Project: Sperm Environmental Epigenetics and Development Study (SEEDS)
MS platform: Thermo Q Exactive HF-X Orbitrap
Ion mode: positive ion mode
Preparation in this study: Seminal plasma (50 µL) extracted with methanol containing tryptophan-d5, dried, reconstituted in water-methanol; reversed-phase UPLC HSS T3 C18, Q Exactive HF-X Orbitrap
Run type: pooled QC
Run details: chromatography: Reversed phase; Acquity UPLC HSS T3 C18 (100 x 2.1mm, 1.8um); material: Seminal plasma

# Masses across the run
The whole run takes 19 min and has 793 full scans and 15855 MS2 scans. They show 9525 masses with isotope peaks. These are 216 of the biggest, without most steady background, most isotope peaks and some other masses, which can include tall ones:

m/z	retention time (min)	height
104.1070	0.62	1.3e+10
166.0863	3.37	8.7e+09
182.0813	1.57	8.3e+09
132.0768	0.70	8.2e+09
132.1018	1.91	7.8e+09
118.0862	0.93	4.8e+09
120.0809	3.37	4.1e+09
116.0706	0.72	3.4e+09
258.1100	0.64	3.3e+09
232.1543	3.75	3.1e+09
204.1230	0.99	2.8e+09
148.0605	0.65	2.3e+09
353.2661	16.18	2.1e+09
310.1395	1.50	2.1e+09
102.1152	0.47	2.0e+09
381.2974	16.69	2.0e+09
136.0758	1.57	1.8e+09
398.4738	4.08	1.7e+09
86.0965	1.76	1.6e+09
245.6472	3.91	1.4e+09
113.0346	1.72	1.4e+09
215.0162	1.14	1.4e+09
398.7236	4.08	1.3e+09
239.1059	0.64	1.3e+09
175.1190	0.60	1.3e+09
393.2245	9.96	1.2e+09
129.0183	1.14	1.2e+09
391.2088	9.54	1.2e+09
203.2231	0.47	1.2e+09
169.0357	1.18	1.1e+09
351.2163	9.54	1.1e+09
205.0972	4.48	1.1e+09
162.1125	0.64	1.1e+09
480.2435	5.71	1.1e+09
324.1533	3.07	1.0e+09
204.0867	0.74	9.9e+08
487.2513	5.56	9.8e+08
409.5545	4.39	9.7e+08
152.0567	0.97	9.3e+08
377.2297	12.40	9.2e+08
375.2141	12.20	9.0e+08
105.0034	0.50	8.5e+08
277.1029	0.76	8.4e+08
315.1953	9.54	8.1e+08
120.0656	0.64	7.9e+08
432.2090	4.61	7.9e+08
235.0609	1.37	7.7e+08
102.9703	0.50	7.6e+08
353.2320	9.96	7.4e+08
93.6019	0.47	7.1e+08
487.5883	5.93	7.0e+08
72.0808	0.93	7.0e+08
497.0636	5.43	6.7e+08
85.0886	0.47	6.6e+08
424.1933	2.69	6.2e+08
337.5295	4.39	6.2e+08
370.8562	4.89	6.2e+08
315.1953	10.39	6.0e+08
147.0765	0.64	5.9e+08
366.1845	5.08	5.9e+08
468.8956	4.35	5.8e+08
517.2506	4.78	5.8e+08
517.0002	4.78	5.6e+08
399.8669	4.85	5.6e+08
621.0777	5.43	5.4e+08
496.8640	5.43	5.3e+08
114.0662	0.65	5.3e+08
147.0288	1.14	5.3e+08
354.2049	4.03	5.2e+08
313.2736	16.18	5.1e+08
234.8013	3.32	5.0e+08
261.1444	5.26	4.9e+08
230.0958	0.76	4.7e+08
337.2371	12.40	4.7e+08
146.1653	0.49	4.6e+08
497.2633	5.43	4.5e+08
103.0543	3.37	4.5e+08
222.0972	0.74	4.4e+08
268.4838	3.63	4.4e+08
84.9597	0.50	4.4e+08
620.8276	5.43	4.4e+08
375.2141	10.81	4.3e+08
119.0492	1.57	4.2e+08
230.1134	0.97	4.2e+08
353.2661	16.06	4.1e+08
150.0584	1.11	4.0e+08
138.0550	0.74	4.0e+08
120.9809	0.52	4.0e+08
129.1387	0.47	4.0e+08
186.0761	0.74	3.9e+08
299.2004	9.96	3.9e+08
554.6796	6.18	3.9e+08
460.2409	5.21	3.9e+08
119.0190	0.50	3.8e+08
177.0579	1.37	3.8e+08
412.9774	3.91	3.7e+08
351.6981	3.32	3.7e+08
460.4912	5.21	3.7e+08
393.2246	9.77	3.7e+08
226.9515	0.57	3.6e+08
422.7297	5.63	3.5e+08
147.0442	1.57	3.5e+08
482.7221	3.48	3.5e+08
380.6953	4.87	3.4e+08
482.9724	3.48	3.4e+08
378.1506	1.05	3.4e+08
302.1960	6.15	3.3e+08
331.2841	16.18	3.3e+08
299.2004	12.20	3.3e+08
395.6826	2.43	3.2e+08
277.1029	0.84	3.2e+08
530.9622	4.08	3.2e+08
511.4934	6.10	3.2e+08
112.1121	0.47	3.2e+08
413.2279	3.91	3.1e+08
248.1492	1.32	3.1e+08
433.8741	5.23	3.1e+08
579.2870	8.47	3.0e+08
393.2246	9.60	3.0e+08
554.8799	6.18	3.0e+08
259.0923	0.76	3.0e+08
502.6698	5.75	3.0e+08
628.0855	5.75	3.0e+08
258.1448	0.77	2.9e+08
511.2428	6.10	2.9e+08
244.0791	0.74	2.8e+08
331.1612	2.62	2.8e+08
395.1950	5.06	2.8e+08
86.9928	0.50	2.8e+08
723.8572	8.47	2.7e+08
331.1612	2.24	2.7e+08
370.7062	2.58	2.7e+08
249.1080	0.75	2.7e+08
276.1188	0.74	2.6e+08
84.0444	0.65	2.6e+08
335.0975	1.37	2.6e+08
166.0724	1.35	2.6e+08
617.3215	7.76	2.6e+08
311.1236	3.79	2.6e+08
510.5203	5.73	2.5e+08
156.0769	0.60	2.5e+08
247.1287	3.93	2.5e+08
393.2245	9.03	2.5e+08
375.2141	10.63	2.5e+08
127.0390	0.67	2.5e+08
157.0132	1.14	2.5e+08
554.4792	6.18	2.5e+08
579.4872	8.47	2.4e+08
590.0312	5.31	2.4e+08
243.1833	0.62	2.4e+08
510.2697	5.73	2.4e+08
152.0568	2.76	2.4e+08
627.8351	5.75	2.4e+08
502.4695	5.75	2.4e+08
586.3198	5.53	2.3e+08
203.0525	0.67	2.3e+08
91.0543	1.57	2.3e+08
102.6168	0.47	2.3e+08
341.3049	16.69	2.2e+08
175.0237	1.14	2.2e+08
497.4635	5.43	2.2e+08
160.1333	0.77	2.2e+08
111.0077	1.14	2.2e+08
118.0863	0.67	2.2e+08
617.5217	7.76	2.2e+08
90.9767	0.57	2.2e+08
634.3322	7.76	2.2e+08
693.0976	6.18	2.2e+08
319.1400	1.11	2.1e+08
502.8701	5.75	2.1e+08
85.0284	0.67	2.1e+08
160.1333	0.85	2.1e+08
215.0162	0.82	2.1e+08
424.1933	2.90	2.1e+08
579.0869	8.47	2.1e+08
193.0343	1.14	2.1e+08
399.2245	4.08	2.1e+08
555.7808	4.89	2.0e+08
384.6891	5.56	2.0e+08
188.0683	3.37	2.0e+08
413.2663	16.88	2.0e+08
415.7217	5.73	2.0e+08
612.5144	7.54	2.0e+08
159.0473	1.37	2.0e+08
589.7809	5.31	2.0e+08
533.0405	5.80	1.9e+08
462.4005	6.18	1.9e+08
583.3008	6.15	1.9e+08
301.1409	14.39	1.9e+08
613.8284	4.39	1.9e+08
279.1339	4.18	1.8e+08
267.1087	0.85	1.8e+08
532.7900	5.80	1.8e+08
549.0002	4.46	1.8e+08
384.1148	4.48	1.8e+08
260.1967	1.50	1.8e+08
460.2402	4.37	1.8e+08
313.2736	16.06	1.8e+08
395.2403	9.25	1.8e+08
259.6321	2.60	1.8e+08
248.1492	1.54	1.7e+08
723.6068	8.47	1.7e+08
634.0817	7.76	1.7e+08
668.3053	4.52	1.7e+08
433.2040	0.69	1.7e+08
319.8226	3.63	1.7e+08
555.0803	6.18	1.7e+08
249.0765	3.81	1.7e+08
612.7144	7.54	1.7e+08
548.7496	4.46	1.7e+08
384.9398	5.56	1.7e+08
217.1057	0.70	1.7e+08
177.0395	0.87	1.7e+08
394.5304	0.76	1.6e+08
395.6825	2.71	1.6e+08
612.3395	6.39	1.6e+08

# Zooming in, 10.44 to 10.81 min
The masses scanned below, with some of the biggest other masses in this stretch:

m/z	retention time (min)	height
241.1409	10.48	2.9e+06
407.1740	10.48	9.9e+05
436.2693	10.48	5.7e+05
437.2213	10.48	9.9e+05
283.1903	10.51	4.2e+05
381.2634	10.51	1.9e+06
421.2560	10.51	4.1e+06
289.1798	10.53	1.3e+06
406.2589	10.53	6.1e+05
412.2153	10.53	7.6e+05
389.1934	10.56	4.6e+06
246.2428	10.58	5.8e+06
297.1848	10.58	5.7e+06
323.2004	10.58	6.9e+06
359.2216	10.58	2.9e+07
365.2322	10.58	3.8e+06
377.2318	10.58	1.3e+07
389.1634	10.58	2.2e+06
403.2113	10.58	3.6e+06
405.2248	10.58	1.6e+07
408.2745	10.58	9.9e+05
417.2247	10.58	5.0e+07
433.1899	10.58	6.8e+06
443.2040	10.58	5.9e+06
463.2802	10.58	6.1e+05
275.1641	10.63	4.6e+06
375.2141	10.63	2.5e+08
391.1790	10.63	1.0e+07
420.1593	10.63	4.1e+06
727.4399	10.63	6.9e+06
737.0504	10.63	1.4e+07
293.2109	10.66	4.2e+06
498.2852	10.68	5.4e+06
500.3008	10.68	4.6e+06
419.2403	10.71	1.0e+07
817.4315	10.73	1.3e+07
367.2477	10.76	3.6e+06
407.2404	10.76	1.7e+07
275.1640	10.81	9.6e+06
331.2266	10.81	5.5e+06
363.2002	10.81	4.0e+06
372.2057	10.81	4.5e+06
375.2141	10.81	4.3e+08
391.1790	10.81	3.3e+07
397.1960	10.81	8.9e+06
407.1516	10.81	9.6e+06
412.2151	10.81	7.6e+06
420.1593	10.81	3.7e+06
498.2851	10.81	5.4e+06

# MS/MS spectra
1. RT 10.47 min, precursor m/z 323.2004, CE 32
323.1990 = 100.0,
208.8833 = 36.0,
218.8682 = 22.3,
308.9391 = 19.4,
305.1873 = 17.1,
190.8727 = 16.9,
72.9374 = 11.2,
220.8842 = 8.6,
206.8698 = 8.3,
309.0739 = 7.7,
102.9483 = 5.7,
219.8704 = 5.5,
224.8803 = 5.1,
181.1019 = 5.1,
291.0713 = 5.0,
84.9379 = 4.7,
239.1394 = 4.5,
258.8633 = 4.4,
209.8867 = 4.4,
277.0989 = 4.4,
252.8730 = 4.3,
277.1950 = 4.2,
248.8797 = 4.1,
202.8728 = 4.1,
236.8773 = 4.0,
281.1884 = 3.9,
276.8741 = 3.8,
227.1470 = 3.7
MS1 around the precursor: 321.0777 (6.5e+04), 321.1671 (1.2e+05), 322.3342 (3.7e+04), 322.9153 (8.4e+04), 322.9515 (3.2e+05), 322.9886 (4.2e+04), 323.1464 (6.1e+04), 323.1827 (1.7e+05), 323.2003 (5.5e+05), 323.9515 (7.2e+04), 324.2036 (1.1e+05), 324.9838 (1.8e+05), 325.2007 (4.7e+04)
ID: Ion formula C22H27O2+; adduct and structure open. This scan alone may not settle the call. The spectrum may be mixed.

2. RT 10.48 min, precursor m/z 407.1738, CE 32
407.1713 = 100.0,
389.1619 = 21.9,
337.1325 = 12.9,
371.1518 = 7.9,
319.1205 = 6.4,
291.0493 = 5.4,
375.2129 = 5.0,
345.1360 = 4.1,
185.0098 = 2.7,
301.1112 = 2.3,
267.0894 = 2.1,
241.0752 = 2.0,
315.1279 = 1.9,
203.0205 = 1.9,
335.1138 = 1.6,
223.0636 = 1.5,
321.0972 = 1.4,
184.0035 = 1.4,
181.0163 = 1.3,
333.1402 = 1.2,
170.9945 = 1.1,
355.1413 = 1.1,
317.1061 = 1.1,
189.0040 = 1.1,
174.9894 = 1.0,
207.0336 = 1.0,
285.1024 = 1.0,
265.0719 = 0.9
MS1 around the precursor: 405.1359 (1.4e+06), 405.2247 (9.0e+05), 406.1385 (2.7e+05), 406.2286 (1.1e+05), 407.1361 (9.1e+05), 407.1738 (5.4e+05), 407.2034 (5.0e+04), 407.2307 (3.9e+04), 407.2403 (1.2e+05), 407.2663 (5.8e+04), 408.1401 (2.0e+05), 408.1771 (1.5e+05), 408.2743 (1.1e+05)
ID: Precursor loses 2 H2O to 371.1518. Formula candidates: C19H24FN4O5+ 0.15. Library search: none. The spectrum may be mixed.

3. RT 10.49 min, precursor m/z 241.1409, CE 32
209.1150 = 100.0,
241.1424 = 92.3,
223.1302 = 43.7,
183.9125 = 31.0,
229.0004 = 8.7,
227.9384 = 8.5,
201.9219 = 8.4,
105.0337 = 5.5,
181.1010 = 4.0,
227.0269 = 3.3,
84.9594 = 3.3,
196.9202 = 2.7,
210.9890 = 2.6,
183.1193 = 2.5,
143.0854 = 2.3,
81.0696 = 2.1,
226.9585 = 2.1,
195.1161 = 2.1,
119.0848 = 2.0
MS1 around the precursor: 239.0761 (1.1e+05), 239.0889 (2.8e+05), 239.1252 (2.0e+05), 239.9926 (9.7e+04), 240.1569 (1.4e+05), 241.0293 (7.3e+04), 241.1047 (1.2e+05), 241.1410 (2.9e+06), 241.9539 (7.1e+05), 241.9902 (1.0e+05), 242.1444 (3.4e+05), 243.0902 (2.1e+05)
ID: Tentative composition C17H19O+. What was isolated is the M+2 isotope of that ion.

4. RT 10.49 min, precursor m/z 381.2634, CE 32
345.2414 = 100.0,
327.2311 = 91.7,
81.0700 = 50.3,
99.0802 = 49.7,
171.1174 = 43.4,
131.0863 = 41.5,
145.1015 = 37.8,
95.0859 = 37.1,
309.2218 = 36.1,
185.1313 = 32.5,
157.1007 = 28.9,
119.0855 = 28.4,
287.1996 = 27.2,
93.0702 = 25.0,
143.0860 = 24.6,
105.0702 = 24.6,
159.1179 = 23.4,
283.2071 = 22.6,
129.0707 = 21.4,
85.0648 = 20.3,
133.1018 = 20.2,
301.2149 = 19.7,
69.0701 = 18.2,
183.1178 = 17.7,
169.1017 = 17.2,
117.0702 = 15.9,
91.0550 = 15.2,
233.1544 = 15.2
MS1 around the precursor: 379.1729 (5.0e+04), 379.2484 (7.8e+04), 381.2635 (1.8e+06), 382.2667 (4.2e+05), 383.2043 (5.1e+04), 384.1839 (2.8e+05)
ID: Ion formula C22H37O5+; adduct and structure open. Confidence 1.00.
Peak assignments: 69.0701: C5H9+; 81.0700: C6H9+; 85.0648: C5H9O+; 91.0550: C7H7+; 93.0702: C7H9+; 95.0859: C7H11+; 99.0802: C6H11O+; 105.0702: C8H9+; 117.0702: C9H9+; 119.0855: C9H11+; 129.0707: C10H9+; 131.0863: C10H11+; 133.1018: C10H13+; 143.0860: C11H11+; 145.1015: C11H13+; 157.1007: C12H13+; 159.1179: C12H15+; 169.1017: C13H13+; 171.1174: C13H15+; 183.1178: C14H15+; 233.1544: C15H21O2+; 309.2218: C22H29O+; 327.2311: C22H31O2+ (loss of 3 H2O)

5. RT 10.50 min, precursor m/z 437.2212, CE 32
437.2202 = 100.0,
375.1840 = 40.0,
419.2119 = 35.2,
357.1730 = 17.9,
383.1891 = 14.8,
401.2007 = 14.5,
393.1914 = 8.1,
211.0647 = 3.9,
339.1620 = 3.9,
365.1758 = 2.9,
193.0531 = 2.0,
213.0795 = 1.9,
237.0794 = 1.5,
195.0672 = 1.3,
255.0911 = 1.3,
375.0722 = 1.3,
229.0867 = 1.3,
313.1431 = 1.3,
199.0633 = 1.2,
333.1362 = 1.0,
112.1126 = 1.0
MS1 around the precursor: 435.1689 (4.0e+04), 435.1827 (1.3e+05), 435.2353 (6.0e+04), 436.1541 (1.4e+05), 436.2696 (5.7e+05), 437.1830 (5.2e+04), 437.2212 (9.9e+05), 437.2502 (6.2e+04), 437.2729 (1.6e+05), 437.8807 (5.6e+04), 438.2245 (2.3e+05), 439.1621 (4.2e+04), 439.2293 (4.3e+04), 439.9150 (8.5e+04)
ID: Precursor loses H2O to 419.2119, 2 H2O to 401.2007, 3 H2O to 383.1891. Formula candidates: C21H33N4O4S+ 0.08. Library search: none.

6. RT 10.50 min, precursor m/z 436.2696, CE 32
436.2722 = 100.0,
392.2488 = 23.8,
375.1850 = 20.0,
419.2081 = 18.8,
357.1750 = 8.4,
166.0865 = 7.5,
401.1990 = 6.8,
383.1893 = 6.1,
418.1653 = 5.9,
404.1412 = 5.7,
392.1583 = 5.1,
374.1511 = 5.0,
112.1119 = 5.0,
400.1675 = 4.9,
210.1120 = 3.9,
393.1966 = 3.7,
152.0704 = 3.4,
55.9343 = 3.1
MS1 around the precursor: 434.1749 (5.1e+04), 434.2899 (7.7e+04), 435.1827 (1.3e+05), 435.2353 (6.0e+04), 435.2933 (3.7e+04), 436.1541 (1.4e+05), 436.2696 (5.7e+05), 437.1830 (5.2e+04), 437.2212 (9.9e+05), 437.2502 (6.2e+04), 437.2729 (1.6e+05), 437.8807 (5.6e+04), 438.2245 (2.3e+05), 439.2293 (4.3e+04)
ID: Ion formula C24H38NO6+; adduct and structure open. This scan alone may not settle the call.

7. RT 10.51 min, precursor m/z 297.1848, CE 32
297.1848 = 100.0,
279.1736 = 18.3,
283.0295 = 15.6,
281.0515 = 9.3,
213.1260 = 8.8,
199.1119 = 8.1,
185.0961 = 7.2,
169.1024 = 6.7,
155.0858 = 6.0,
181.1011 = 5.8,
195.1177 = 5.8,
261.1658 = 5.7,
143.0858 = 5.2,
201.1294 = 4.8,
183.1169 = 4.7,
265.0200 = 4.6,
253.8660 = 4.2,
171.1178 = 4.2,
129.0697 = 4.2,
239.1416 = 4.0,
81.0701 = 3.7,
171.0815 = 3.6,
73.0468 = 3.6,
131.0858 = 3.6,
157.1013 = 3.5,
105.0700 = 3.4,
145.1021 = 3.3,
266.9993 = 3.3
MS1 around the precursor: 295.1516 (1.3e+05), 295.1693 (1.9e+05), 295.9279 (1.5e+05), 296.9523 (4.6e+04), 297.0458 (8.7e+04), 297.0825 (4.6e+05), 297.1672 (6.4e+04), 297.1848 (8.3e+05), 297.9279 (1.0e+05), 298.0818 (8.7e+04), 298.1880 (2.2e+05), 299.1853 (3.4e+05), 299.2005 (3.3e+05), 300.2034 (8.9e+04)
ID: Ion formula C20H25O2+; adduct and structure open. Confidence 1.00.
Peak assignments: 81.0701: C6H9+; 105.0700: C8H9+; 129.0697: C10H9+; 131.0858: C10H11+; 143.0858: C11H11+; 145.1021: C11H13+; 155.0858: C12H11+; 157.1013: C12H13+; 171.0815: C12H11O+; 171.1178: C13H15+; 181.1011: C14H13+; 183.1169: C14H15+; 185.0961: C13H13O+; 195.1177: C15H15+; 199.1119: C14H15O+ (loss of C6H10O); 279.1736: C20H23O+ (loss of H2O); 297.1848: C20H25O2+ precursor

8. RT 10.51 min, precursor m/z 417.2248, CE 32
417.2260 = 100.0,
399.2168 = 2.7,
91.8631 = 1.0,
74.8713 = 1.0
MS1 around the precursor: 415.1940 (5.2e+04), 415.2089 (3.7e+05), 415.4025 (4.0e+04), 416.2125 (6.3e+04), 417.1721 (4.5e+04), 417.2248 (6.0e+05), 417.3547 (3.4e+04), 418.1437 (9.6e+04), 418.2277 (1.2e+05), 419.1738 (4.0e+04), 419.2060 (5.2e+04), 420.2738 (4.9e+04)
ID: Tentative composition C22H34NaO6+. This scan alone may not settle the call.

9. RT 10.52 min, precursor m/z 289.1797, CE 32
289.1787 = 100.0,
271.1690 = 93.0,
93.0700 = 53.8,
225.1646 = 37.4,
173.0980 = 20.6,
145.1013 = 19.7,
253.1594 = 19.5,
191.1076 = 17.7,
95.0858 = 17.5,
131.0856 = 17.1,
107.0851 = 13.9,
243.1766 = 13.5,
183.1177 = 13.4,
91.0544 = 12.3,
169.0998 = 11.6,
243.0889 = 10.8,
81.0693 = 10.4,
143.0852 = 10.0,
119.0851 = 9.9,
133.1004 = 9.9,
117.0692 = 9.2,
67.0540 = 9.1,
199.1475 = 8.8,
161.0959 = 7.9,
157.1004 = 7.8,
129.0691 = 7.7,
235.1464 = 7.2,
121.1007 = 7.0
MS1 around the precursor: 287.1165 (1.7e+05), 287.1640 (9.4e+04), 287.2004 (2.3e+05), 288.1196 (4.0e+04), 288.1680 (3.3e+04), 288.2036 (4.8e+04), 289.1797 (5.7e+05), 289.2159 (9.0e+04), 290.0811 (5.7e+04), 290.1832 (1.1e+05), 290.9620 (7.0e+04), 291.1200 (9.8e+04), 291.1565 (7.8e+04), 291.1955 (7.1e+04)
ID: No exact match. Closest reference: 12,15-dihydroxy-7-methyl-8-oxabicyclo[11.3.0]hexadeca-2,10-dien-9-one, CC1CCCC=CC2CC(O)CC2C(O)C=CC(=O)O1 ([M+H-H2O]+ 263.1642), shifted by +26.0157 (+C2H2). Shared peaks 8, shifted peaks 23. Ion formula C18H25O3+. The formula is firmer than the structure.
Peak assignments: 67.0540: C5H7+; 81.0693: C6H9+; 91.0544: C7H7+; 93.0700: C7H9+; 95.0858: C7H11+; 107.0851: C8H11+; 117.0692: C9H9+; 119.0851: C9H11+; 121.1007: C9H13+; 129.0691: C10H9+; 131.0856: C10H11+; 133.1004: C10H13+; 143.0852: C11H11+; 145.1013: C11H13+; 157.1004: C12H13+; 161.0959: C11H13O+; 183.1177: C14H15+; 199.1475: C15H19+ (loss of C3H6O3); 225.1646: C17H21+ (loss of CH2O2 + H2O); 253.1594: C18H21O+ (loss of 2 H2O); 271.1690: C18H23O2+ (loss of H2O); 289.1787: C18H25O3+ precursor

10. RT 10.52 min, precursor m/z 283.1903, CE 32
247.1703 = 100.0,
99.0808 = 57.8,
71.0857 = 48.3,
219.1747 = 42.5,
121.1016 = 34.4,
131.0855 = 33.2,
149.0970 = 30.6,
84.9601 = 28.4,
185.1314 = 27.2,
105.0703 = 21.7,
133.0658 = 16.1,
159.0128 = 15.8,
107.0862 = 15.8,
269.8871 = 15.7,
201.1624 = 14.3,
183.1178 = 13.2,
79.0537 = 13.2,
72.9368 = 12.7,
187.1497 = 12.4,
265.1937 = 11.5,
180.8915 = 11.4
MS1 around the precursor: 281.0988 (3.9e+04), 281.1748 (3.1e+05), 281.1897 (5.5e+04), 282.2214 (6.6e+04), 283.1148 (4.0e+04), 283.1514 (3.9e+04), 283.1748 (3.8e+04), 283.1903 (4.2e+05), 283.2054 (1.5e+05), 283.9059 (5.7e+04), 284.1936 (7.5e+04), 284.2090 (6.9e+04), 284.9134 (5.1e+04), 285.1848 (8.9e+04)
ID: Ion C16H27O4+, likely [M+H]+ of C16H26O4; structure open. Confidence 0.86.
Chance of each structure: CCCCCC(=O)CCC1C(O)CC2OC(=O)CCC21 as [M+H]+ (in silico) (0.09); CCCCCC(=O)CCC1C(O)CC(O)C1CCC(=O)O as [M+H-H2O]+ (0.05); something else (0.86)
Peak assignments: 71.0857: C5H11+; 79.0537: C6H7+; 99.0808: C6H11O+; 105.0703: C8H9+; 107.0862: C8H11+; 121.1016: C9H13+; 131.0855: C10H11+; 133.0658: C9H9O+; 149.0970: C10H13O+; 183.1178: C14H15+; 219.1747: C15H23O+ (loss of CH2O2 + H2O); 247.1703: C16H23O2+ (loss of 2 H2O)

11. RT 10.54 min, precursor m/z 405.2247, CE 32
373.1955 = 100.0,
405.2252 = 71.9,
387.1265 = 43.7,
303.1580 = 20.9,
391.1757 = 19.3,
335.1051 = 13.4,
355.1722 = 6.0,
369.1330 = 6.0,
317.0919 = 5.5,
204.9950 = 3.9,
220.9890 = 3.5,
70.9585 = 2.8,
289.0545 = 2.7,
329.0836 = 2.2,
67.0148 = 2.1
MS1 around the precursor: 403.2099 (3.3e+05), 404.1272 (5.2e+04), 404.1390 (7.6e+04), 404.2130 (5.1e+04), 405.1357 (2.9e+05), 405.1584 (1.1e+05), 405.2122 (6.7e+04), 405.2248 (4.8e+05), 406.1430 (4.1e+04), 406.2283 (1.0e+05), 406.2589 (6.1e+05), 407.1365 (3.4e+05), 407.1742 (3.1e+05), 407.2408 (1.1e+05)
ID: Ion formula C21H34NaO6+; adduct and structure open. This scan alone may not settle the call.

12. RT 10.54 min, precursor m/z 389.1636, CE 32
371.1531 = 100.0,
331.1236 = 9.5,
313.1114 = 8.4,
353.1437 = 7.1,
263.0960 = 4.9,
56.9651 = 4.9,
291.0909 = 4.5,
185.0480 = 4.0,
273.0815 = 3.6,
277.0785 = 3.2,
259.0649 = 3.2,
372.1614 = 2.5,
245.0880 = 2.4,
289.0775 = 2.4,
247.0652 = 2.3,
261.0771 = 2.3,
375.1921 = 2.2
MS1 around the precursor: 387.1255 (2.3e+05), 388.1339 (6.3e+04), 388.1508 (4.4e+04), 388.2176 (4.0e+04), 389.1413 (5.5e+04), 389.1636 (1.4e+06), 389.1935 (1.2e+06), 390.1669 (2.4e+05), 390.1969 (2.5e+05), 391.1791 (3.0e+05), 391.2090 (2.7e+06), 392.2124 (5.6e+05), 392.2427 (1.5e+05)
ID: Reads as metal adduct ion. Confidence 0.52.

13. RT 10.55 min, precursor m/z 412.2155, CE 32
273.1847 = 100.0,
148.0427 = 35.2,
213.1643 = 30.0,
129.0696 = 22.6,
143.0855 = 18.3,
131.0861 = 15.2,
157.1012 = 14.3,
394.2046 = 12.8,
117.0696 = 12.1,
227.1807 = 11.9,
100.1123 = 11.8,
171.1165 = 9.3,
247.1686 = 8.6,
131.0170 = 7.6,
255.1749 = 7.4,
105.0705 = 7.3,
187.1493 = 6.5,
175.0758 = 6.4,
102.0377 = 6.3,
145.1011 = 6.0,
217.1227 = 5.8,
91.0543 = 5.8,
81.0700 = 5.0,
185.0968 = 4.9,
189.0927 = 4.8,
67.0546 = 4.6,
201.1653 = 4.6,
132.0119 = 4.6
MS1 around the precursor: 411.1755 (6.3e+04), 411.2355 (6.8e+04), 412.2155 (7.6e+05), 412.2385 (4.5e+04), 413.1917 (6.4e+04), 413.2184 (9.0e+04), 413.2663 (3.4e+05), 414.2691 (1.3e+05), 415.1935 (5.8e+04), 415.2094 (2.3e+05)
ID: Ion C21H34NO5S+, likely [M+H]+ of C21H33NO5S; structure open. Confidence 0.82.
Peak assignments: 67.0546: C5H7+; 81.0700: C6H9+; 91.0543: C7H7+; 100.1123: C6H14N+; 102.0377: C4H8NS+; 105.0705: C8H9+; 117.0696: C9H9+; 129.0696: C10H9+; 131.0170: C5H7O2S+; 131.0861: C10H11+; 132.0119: C4H6NO2S+; 143.0855: C11H11+; 145.1011: C11H13+; 148.0427: C5H10NO2S+; 157.1012: C12H13+; 171.1165: C13H15+; 175.0758: C11H11O2+; 185.0968: C13H13O+; 213.1643: C16H21+; 217.1227: C14H17O2+; 247.1686: C16H23O2+; 255.1749: C18H23O+; 273.1847: C18H25O2+; 394.2046: C21H32NO4S+ (loss of H2O)

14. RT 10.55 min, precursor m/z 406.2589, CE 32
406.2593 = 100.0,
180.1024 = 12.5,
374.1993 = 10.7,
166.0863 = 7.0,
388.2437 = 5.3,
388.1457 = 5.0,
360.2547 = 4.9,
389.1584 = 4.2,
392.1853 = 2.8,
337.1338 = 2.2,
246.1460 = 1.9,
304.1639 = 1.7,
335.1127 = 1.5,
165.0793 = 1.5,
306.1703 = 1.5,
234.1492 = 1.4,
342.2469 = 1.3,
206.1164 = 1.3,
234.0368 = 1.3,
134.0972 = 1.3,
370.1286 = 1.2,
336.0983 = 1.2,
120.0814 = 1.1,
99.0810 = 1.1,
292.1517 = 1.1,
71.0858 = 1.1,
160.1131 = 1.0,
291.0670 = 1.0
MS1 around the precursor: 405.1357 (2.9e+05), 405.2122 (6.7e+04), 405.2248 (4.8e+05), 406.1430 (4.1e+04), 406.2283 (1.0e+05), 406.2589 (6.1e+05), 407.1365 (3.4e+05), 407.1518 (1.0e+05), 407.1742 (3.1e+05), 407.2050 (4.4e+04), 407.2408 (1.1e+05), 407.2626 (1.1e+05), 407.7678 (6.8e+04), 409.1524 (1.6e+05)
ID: Ion formula C23H36NO5+; adduct and structure open. This scan alone may not settle the call.

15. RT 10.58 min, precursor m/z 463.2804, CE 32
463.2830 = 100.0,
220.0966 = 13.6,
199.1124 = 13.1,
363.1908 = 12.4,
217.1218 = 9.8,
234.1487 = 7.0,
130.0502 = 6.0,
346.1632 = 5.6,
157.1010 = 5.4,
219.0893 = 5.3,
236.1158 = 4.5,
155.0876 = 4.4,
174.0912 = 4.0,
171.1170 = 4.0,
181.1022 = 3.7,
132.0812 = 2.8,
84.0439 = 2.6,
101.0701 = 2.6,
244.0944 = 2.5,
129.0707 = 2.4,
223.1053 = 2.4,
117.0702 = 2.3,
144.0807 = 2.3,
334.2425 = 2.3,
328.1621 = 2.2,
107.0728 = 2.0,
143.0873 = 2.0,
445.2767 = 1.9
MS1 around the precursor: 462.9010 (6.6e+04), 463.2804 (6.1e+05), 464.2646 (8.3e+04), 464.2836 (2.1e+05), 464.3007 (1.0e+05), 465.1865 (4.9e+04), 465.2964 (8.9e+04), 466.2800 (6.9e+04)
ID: Low-mass fragments fit 171.1170 C13H15+, 157.1010 C12H13+, 144.0807 C10H10N+, 132.0812 C9H10N+, 130.0502 C5H8NO3+, 117.0702 C9H9+, 84.0439 C4H6NO+. Formula candidates: C25H39N2O6+ 0.43. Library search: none.

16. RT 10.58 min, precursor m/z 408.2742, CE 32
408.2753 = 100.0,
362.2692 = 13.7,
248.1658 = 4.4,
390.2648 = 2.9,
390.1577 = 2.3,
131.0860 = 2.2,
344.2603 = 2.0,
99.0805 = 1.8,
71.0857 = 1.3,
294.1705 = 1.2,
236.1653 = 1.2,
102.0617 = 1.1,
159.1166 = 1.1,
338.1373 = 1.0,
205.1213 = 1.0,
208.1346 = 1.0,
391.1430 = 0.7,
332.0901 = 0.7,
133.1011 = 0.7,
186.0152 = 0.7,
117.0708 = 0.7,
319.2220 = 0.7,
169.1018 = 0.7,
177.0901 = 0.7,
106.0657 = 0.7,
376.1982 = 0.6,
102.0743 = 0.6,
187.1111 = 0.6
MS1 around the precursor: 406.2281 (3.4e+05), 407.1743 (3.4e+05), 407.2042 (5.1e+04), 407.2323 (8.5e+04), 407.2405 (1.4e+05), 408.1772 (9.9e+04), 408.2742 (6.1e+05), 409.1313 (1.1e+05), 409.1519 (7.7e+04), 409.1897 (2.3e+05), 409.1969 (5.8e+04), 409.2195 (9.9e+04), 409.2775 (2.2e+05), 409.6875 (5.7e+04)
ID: Ion C23H38NO5+, likely [M+H]+ of C23H37NO5; structure open. Confidence 0.85.
Peak assignments: 71.0857: C5H11+; 99.0805: C6H11O+; 106.0657: C7H8N+; 117.0708: C9H9+; 131.0860: C10H11+; 133.1011: C10H13+; 159.1166: C12H15+; 169.1018: C13H13+; 187.1111: C13H15O+; 236.1653: C14H22NO2+; 294.1705: C16H24NO4+; 362.2692: C22H36NO3+ (loss of CH2O2); 390.2648: C23H36NO4+ (loss of H2O); 408.2753: C23H38NO5+ precursor

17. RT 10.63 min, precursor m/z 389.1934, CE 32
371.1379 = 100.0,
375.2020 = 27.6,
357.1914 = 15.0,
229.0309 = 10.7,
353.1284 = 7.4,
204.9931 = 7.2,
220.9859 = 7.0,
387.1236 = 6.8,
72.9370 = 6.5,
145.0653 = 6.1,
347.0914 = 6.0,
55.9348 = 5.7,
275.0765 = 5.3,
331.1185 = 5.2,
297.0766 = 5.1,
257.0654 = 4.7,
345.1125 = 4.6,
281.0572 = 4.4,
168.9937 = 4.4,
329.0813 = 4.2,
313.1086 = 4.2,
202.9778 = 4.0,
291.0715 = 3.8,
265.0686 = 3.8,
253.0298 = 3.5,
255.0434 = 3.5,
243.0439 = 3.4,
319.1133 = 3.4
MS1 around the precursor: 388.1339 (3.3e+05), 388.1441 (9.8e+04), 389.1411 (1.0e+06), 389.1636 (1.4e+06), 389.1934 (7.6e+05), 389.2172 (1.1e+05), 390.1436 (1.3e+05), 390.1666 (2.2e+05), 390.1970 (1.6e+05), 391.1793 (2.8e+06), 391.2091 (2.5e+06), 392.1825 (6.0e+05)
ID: Tentative composition C20H30NaO6+. Another ion of the same compound would help confirm this. The spectrum may be mixed.

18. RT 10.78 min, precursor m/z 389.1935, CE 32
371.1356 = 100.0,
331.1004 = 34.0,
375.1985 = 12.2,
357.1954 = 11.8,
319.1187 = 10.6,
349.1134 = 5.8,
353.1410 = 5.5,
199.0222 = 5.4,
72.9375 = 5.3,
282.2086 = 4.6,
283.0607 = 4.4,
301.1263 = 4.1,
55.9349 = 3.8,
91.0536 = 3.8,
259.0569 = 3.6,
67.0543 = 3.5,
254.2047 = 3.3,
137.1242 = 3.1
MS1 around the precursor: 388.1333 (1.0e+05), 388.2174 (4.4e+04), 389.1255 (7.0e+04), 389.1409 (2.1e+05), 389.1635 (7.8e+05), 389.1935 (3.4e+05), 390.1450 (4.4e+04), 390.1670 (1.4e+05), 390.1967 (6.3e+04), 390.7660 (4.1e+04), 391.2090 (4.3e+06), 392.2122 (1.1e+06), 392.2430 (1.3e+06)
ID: Tentative composition C20H30NaO6+. Another ion of the same compound would help confirm this. The spectrum may be mixed.

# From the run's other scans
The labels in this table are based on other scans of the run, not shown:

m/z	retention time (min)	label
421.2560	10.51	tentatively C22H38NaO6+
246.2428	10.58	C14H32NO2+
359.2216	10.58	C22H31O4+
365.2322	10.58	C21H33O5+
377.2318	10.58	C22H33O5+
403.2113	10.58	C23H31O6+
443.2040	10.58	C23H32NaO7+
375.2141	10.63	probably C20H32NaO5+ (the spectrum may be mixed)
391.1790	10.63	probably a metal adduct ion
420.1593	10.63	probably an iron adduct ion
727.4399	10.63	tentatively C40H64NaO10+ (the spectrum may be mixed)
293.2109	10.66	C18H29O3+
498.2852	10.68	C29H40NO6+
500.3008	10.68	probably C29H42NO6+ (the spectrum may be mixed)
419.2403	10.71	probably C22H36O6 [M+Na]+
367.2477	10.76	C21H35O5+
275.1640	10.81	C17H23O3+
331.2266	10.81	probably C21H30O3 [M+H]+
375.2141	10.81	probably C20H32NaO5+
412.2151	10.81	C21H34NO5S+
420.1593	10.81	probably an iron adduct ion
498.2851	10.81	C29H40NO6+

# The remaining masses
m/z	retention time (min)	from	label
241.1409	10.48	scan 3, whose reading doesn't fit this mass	unknown
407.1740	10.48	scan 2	unknown
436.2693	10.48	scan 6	probably C24H38NO6+
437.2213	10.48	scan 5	unknown
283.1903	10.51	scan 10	probably C16H26O4 [M+H]+
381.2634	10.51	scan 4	C22H37O5+
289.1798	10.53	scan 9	C18H25O3+
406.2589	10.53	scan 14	probably C23H36NO5+
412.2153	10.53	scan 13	probably C21H33NO5S [M+H]+
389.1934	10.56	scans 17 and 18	tentatively C20H30NaO6+ (the spectrum may be mixed)
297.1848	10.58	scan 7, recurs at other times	C20H25O2+ (perhaps background, or a peak's tail)
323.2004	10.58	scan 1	probably C22H27O2+ (the spectrum may be mixed)
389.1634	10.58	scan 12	probably a metal adduct ion
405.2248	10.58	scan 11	probably C21H34NaO6+
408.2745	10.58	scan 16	probably C23H37NO5 [M+H]+
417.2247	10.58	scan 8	tentatively C22H34NaO6+
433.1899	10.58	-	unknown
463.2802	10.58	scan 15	unknown
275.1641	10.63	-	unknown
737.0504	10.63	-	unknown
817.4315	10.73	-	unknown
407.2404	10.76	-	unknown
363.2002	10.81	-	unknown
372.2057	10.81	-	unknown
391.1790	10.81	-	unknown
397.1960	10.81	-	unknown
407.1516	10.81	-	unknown